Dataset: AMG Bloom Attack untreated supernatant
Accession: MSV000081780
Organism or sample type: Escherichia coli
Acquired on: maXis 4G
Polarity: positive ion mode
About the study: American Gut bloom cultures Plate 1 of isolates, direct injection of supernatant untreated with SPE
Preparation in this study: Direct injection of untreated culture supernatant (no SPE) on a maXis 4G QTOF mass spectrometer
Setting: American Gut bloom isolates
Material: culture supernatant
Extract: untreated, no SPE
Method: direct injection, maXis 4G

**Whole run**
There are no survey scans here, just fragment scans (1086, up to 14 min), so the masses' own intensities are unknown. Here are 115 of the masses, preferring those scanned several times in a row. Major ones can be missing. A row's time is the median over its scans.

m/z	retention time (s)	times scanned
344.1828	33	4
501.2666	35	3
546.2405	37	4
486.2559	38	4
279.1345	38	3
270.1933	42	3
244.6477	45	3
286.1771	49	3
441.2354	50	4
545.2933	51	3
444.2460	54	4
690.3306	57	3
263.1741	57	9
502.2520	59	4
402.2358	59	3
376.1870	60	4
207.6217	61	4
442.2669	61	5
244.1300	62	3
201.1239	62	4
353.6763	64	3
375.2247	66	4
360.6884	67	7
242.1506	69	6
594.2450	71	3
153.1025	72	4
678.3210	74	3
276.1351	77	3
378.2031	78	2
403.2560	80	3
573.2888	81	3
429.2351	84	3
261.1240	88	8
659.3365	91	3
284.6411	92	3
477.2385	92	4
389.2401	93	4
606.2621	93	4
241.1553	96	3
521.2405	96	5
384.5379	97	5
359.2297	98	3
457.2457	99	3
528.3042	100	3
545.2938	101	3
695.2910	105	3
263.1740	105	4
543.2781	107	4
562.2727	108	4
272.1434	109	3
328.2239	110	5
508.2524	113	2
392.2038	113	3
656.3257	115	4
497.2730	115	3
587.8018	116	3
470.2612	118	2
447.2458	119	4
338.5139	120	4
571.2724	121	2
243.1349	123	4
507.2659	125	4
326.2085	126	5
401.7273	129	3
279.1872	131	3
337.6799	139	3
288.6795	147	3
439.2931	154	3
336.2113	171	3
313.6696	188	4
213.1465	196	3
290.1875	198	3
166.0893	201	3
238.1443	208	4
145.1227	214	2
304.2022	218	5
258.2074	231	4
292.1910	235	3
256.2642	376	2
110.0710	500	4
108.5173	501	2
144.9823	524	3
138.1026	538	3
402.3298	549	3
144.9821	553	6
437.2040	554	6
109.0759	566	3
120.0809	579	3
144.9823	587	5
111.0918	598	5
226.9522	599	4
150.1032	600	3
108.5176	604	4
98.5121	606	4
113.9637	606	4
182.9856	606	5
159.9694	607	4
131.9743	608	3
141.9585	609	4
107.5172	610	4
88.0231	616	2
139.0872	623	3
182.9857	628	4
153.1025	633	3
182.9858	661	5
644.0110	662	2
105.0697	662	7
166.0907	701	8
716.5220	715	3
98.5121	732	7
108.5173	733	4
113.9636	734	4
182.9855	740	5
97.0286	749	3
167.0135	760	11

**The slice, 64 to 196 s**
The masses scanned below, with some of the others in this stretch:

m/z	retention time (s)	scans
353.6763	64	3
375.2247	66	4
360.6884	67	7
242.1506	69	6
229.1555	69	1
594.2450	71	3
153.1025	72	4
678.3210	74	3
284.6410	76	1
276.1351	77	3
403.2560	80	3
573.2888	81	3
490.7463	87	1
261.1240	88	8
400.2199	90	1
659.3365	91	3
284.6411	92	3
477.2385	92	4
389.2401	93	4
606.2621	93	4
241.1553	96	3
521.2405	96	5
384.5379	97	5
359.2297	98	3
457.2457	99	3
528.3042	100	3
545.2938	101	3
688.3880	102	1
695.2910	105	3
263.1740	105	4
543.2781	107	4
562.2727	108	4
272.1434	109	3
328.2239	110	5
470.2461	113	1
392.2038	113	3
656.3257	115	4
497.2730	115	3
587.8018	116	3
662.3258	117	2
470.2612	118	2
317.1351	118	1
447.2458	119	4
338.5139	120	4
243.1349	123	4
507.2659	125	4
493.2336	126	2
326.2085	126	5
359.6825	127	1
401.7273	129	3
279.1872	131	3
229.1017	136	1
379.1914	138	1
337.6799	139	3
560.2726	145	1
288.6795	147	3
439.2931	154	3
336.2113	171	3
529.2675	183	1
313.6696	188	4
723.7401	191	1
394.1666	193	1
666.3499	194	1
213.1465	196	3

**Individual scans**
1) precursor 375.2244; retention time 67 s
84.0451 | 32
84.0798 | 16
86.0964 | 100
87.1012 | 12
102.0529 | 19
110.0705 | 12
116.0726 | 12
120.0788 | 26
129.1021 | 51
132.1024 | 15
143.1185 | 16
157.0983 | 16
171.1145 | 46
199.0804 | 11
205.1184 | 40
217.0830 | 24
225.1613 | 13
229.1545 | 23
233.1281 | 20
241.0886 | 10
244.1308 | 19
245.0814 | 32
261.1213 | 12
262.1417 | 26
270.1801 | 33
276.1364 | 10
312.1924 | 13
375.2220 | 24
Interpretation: Assigned product ions: 270.1801 C13H24N3O3+, 205.1184 C8H17N2O4+, 129.1021 C6H13N2O+, 86.0964 C5H12N+. Ion C16H31N4O6+, likely [M+H]+ of C16H30N4O6; structure open.

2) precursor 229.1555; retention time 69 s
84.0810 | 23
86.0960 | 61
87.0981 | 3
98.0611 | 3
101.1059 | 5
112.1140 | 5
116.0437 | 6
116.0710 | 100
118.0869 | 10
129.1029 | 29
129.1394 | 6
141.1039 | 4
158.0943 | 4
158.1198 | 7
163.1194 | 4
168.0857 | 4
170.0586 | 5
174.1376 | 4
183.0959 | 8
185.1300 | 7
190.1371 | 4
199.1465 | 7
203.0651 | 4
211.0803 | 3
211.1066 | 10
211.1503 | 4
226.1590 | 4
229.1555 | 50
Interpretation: Assigned ions: 129.1029 C6H13N2O+, 116.0710 C5H10NO2+, 86.0960 C5H12N+. Ion C11H21N2O3+, likely [M+H]+ of C11H20N2O3; structure open. Class: Carboxylic acids and derivatives.

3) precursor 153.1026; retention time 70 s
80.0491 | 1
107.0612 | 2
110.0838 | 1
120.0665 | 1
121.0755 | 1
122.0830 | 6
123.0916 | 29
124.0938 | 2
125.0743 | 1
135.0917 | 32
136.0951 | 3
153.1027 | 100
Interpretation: Ion C8H13N2O+, likely [M+H]+ of C8H12N2O; structure open.

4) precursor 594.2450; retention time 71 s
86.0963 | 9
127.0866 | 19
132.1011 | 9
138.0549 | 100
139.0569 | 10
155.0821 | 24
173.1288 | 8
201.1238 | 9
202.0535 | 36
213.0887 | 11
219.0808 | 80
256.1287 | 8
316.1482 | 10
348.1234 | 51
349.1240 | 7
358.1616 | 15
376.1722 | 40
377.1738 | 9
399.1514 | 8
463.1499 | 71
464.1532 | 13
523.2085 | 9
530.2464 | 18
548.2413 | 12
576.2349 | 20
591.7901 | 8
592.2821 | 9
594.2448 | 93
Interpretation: Ion C23H40N5O11S+, likely [M+H]+ of C23H39N5O11S; structure open.

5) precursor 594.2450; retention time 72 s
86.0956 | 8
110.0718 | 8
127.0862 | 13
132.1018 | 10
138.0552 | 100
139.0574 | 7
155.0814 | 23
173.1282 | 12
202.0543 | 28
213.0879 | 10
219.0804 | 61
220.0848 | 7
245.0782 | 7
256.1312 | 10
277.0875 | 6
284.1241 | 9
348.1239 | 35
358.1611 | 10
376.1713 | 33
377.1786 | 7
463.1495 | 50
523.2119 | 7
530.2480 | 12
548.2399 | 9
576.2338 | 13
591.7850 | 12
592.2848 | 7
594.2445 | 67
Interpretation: Peaks explained: 463.1495 C17H27N4O9S+, 376.1713 C15H26N3O8+, 202.0543 C8H12NO3S+, 155.0814 C7H11N2O2+, 138.0552 C7H8NO2+, 127.0862 C6H11N2O+. Ion C23H40N5O11S+, likely [M+H]+ of C23H39N5O11S; structure open.

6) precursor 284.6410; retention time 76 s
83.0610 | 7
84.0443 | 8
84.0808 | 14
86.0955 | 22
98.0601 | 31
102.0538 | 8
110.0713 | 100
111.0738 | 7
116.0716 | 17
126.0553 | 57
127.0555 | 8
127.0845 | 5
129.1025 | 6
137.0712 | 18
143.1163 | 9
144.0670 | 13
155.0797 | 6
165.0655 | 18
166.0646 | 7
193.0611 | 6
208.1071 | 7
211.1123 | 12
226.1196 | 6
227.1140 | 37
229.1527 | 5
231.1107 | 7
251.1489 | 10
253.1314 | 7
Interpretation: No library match. No confident formula. Small ions: 84.0808 C5H10N+, 84.0443 C4H6NO+, 83.0610 C4H7N2+.

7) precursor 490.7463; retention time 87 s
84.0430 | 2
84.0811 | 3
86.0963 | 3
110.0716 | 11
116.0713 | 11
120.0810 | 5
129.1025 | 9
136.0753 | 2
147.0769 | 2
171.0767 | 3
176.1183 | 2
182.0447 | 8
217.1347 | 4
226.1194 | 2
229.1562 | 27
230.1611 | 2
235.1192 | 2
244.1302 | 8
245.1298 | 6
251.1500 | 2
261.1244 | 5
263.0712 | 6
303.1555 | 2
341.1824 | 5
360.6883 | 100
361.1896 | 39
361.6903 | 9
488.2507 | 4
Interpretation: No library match. No confident formula. Small ions: 120.0810 C8H10N+, 116.0713 C5H10NO2+.

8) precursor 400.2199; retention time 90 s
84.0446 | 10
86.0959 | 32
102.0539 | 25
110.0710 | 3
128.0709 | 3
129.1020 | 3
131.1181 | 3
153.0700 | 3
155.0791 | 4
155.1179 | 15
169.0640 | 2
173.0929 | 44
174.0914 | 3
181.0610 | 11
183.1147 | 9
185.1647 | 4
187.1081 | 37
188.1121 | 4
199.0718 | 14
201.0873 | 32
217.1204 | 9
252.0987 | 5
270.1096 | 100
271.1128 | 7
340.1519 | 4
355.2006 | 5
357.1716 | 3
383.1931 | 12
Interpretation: Ion C17H30N5O6+, likely [M+H]+ of C17H29N5O6; structure open.

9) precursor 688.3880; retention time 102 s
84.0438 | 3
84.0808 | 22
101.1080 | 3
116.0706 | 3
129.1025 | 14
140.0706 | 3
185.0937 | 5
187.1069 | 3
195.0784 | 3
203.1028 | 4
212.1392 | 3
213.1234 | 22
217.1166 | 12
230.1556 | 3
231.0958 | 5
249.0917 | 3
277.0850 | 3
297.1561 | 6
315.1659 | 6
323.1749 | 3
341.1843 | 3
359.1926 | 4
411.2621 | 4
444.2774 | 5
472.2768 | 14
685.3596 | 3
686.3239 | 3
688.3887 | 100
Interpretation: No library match. No confident formula. Small ions: 116.0706 C5H10NO2+, 101.1080 C5H13N2+, 84.0808 C5H10N+, 84.0438 C4H6NO+. Often a marker: 84.0808 (lysine or pipecolate immonium); isomers are possible.

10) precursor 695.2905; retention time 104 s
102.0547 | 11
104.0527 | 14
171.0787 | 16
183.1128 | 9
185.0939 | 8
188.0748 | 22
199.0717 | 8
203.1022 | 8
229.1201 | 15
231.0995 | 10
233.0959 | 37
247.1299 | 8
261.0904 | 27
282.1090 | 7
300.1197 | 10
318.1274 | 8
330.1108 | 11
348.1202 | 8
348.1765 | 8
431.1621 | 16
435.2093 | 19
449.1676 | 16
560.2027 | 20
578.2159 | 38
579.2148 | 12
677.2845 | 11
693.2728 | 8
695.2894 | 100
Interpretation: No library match. No confident formula. Small ions: 102.0547 C4H8NO2+.

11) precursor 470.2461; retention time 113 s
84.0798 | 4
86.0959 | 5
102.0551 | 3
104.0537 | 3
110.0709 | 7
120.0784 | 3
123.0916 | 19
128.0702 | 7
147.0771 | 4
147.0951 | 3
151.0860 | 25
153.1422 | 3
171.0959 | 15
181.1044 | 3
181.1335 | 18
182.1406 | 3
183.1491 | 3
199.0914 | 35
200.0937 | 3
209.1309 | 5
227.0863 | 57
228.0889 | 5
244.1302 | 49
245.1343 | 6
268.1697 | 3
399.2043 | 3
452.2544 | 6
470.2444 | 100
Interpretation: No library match. No confident formula. Small ions: 123.0916 C7H11N2+, 110.0709 C5H8N3+, 102.0551 C4H8NO2+, 86.0959 C5H12N+, 84.0798 C5H10N+.

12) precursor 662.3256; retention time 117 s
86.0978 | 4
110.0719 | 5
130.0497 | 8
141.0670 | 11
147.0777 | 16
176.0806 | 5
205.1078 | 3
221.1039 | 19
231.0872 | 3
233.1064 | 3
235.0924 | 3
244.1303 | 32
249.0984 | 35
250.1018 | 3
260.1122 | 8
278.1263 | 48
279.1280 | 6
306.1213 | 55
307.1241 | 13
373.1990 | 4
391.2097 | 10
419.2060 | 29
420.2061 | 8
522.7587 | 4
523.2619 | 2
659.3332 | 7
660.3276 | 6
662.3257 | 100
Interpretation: Fragment formulas: 260.1122 C11H18NO6+, 233.1064 C16H13N2+, 221.1039 C10H13N4O2+, 130.0497 C5H8NO3+, 110.0719 C5H8N3+. Ion C29H44N9O9+, likely [M+H]+ of C29H43N9O9; structure open.
Chance of each structure for C29H43N9O9 [M+H]+: CCC(C)C(NC(=O)CNC(=O)C(Cc1cnc[nH]1)NC(=O)C1CCC(=O)N1)C(=O)N1CCCC1C(=O)NC(CCC(N)=O)C(=O)O (in silico) 0.08; CC(C)CC(NC(=O)CNC(=O)C(Cc1cnc[nH]1)NC(=O)C1CCC(=O)N1)C(=O)N1CCCC1C(=O)NC(CCC(N)=O)C(=O)O (in silico) 0.05; not listed 0.87

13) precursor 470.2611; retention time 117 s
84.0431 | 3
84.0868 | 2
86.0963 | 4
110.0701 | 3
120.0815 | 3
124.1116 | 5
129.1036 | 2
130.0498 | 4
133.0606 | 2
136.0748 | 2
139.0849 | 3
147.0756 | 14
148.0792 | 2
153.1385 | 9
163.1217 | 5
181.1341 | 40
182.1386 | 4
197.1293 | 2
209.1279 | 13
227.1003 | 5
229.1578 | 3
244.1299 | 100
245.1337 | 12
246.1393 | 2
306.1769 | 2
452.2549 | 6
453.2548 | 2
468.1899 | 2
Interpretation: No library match. No confident formula. Small ions: 153.1385 C9H17N2+, 147.0756 C5H11N2O3+.

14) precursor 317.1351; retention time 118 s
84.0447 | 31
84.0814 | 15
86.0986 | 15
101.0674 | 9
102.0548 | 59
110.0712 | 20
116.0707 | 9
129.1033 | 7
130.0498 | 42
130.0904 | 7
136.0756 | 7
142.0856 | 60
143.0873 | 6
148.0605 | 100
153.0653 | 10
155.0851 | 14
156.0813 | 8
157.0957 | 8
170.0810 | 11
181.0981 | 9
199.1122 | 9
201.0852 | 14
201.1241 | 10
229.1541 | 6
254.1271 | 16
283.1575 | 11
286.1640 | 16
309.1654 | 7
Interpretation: Assigned product ions: 148.0605 C5H10NO4+, 142.0856 C7H12NO2+, 102.0548 C4H8NO2+. Ion C13H21N2O7+, likely [M+H]+ of C13H20N2O7; structure open. Class: Carboxylic acids and derivatives.

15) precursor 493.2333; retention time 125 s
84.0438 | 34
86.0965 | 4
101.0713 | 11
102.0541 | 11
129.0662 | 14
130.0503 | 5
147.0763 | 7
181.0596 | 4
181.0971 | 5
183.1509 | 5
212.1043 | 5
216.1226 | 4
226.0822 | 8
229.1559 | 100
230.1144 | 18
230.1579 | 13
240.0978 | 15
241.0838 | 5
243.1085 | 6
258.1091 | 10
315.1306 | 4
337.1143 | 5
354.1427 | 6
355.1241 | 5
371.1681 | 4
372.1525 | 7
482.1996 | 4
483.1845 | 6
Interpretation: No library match. No confident formula. Small ions: 147.0763 C5H11N2O3+, 130.0503 C5H8NO3+, 102.0541 C4H8NO2+, 101.0713 C4H9N2O+, 84.0438 C4H6NO+. Often a marker: 84.0438 (glutamate or glutamine fragment); isomers are possible.

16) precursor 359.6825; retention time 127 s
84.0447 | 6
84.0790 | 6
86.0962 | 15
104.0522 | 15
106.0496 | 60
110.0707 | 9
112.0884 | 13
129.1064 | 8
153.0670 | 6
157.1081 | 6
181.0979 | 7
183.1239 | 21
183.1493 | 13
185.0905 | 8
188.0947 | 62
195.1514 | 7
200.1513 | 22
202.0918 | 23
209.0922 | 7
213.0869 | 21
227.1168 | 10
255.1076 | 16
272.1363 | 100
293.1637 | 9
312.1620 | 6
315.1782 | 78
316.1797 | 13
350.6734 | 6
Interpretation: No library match. No confident formula. Small ions: 157.1081 C6H13N4O+, 110.0707 C5H8N3+, 106.0496 C3H8NO3+, 86.0962 C5H12N+, 84.0447 C4H6NO+.

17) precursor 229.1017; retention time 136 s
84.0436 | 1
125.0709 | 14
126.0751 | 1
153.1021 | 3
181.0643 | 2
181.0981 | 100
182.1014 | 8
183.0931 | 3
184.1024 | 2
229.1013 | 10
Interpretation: Tentatively cyclo(methionylpropyl), CSCCC1NC(=O)C2CCCN2C1=O or a related isomer (C10H16N2O2S, [M+H]+).

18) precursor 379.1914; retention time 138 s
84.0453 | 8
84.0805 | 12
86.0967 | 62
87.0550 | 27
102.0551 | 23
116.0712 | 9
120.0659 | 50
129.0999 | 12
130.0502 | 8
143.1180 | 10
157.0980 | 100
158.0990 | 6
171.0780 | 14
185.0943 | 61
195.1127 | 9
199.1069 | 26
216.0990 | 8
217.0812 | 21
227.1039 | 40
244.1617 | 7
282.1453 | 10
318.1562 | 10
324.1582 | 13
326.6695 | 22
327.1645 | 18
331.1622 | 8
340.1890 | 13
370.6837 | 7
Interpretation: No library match. No confident formula. Small ions: 120.0659 C4H10NO3+, 102.0551 C4H8NO2+, 87.0550 C3H7N2O+, 86.0967 C5H12N+, 84.0805 C5H10N+. Often a marker: 86.0967 (leucine or isoleucine immonium); isomers are possible.

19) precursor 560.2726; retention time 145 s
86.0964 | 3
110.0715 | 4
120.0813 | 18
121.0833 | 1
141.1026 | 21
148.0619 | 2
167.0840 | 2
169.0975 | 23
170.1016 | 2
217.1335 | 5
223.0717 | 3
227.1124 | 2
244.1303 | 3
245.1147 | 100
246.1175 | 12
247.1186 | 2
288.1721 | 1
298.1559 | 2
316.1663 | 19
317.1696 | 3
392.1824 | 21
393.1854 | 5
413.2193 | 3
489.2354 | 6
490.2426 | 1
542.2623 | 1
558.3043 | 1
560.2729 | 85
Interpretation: Likely CC(N)C(=O)N1CCCC1C(=O)NC(Cc1ccccc1)C(=O)N1CCCC1C(=O)NC(CCC(=O)O)C(=O)O or a close isomer (C27H37N5O8, [M+H]+). Class: Polypeptides.

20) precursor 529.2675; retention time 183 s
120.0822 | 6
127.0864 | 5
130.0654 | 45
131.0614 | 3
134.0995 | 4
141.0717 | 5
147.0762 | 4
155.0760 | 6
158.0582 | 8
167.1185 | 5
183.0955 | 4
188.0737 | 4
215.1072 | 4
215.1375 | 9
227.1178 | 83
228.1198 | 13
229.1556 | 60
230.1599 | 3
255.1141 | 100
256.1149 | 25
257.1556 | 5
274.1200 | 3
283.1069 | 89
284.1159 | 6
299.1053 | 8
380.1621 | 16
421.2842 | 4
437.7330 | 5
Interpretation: Best ion formula, uncertain: C27H37N4O7+. This ion alone may not settle the call.

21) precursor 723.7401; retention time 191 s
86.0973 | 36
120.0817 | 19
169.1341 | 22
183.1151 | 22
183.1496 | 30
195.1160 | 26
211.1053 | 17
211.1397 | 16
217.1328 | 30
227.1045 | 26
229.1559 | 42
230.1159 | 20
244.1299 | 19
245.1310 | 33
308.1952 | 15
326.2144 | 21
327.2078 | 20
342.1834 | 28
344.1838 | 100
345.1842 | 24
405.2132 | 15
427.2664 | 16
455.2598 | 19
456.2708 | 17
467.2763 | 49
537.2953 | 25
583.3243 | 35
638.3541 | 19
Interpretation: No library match. No confident formula. Small ions: 169.1341 C9H17N2O+, 120.0817 C8H10N+, 86.0973 C5H12N+. Often a marker: 120.0817 (phenylalanine immonium), 86.0973 (leucine or isoleucine immonium); isomers are possible.

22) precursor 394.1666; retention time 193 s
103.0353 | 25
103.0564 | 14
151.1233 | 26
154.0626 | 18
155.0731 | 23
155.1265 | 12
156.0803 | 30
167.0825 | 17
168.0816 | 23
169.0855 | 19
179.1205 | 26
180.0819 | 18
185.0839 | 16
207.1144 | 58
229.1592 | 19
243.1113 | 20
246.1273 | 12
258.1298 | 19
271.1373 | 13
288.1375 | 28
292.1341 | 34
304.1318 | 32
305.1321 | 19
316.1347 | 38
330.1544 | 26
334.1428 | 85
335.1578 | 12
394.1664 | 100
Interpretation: Best ion formula, uncertain: C23H24NO5+. This scan alone may not settle the call.

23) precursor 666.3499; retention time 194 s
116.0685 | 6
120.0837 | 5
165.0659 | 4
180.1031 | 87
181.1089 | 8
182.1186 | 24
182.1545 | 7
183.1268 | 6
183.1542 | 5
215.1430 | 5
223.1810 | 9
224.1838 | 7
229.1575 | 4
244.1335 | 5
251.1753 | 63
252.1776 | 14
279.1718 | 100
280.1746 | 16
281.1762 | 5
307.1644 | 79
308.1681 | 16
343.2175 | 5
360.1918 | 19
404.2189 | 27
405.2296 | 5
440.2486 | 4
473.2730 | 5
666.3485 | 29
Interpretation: Fragment formulas: 307.1644 C16H23N2O4+, 279.1718 C15H23N2O3+, 251.1753 C14H23N2O2+, 180.1031 C10H14NO2+. Best ion formula, uncertain: C35H48N5O8+.

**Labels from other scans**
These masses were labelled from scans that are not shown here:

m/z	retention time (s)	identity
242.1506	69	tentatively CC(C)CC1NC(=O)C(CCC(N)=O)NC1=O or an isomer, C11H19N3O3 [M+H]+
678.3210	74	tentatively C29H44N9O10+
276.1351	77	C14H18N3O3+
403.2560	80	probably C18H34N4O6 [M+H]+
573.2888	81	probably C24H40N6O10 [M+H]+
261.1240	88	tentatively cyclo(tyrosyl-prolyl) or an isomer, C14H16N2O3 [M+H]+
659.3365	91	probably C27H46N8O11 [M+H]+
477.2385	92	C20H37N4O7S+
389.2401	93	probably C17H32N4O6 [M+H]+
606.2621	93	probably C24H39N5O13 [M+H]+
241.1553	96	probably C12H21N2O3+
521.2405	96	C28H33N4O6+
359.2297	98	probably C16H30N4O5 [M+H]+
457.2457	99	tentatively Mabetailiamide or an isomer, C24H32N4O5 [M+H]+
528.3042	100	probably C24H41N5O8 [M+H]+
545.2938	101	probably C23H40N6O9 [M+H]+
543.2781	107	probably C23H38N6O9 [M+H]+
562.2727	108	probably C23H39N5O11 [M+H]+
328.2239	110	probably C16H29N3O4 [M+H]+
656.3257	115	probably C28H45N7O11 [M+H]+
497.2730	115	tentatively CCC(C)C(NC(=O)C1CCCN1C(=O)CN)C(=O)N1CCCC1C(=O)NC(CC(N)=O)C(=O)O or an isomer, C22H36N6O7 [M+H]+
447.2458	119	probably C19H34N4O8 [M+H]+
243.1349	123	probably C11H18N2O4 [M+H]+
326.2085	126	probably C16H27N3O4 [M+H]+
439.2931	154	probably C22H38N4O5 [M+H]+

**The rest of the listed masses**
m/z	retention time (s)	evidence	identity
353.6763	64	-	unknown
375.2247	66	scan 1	probably C16H30N4O6 [M+H]+
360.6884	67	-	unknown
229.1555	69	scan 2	probably C11H20N2O3 [M+H]+
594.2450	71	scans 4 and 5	probably C23H39N5O11S [M+H]+
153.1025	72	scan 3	probably C8H12N2O [M+H]+
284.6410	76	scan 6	unknown
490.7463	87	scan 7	unknown
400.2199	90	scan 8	probably C17H29N5O6 [M+H]+
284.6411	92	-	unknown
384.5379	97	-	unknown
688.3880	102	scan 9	unknown
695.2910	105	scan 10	unknown
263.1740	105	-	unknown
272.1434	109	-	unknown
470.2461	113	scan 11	unknown
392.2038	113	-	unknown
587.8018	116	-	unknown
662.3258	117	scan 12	probably C29H43N9O9 [M+H]+
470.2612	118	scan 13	unknown
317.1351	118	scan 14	probably C13H20N2O7 [M+H]+
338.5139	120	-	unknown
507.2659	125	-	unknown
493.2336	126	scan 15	unknown
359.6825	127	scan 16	unknown
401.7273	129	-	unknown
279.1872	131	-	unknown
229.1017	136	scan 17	tentatively cyclo(methionylpropyl) or an isomer, C10H16N2O2S [M+H]+
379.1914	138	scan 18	unknown
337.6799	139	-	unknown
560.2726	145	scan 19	likely CC(N)C(=O)N1CCCC1C(=O)NC(Cc1ccccc1)C(=O)N1CCCC1C(=O)NC(CCC(=O)O)C(=O)O or an isomer, C27H37N5O8 [M+H]+
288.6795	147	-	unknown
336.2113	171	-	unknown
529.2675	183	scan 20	tentatively C27H37N4O7+
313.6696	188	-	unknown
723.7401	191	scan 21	unknown
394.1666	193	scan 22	tentatively C23H24NO5+
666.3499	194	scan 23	tentatively C35H48N5O8+
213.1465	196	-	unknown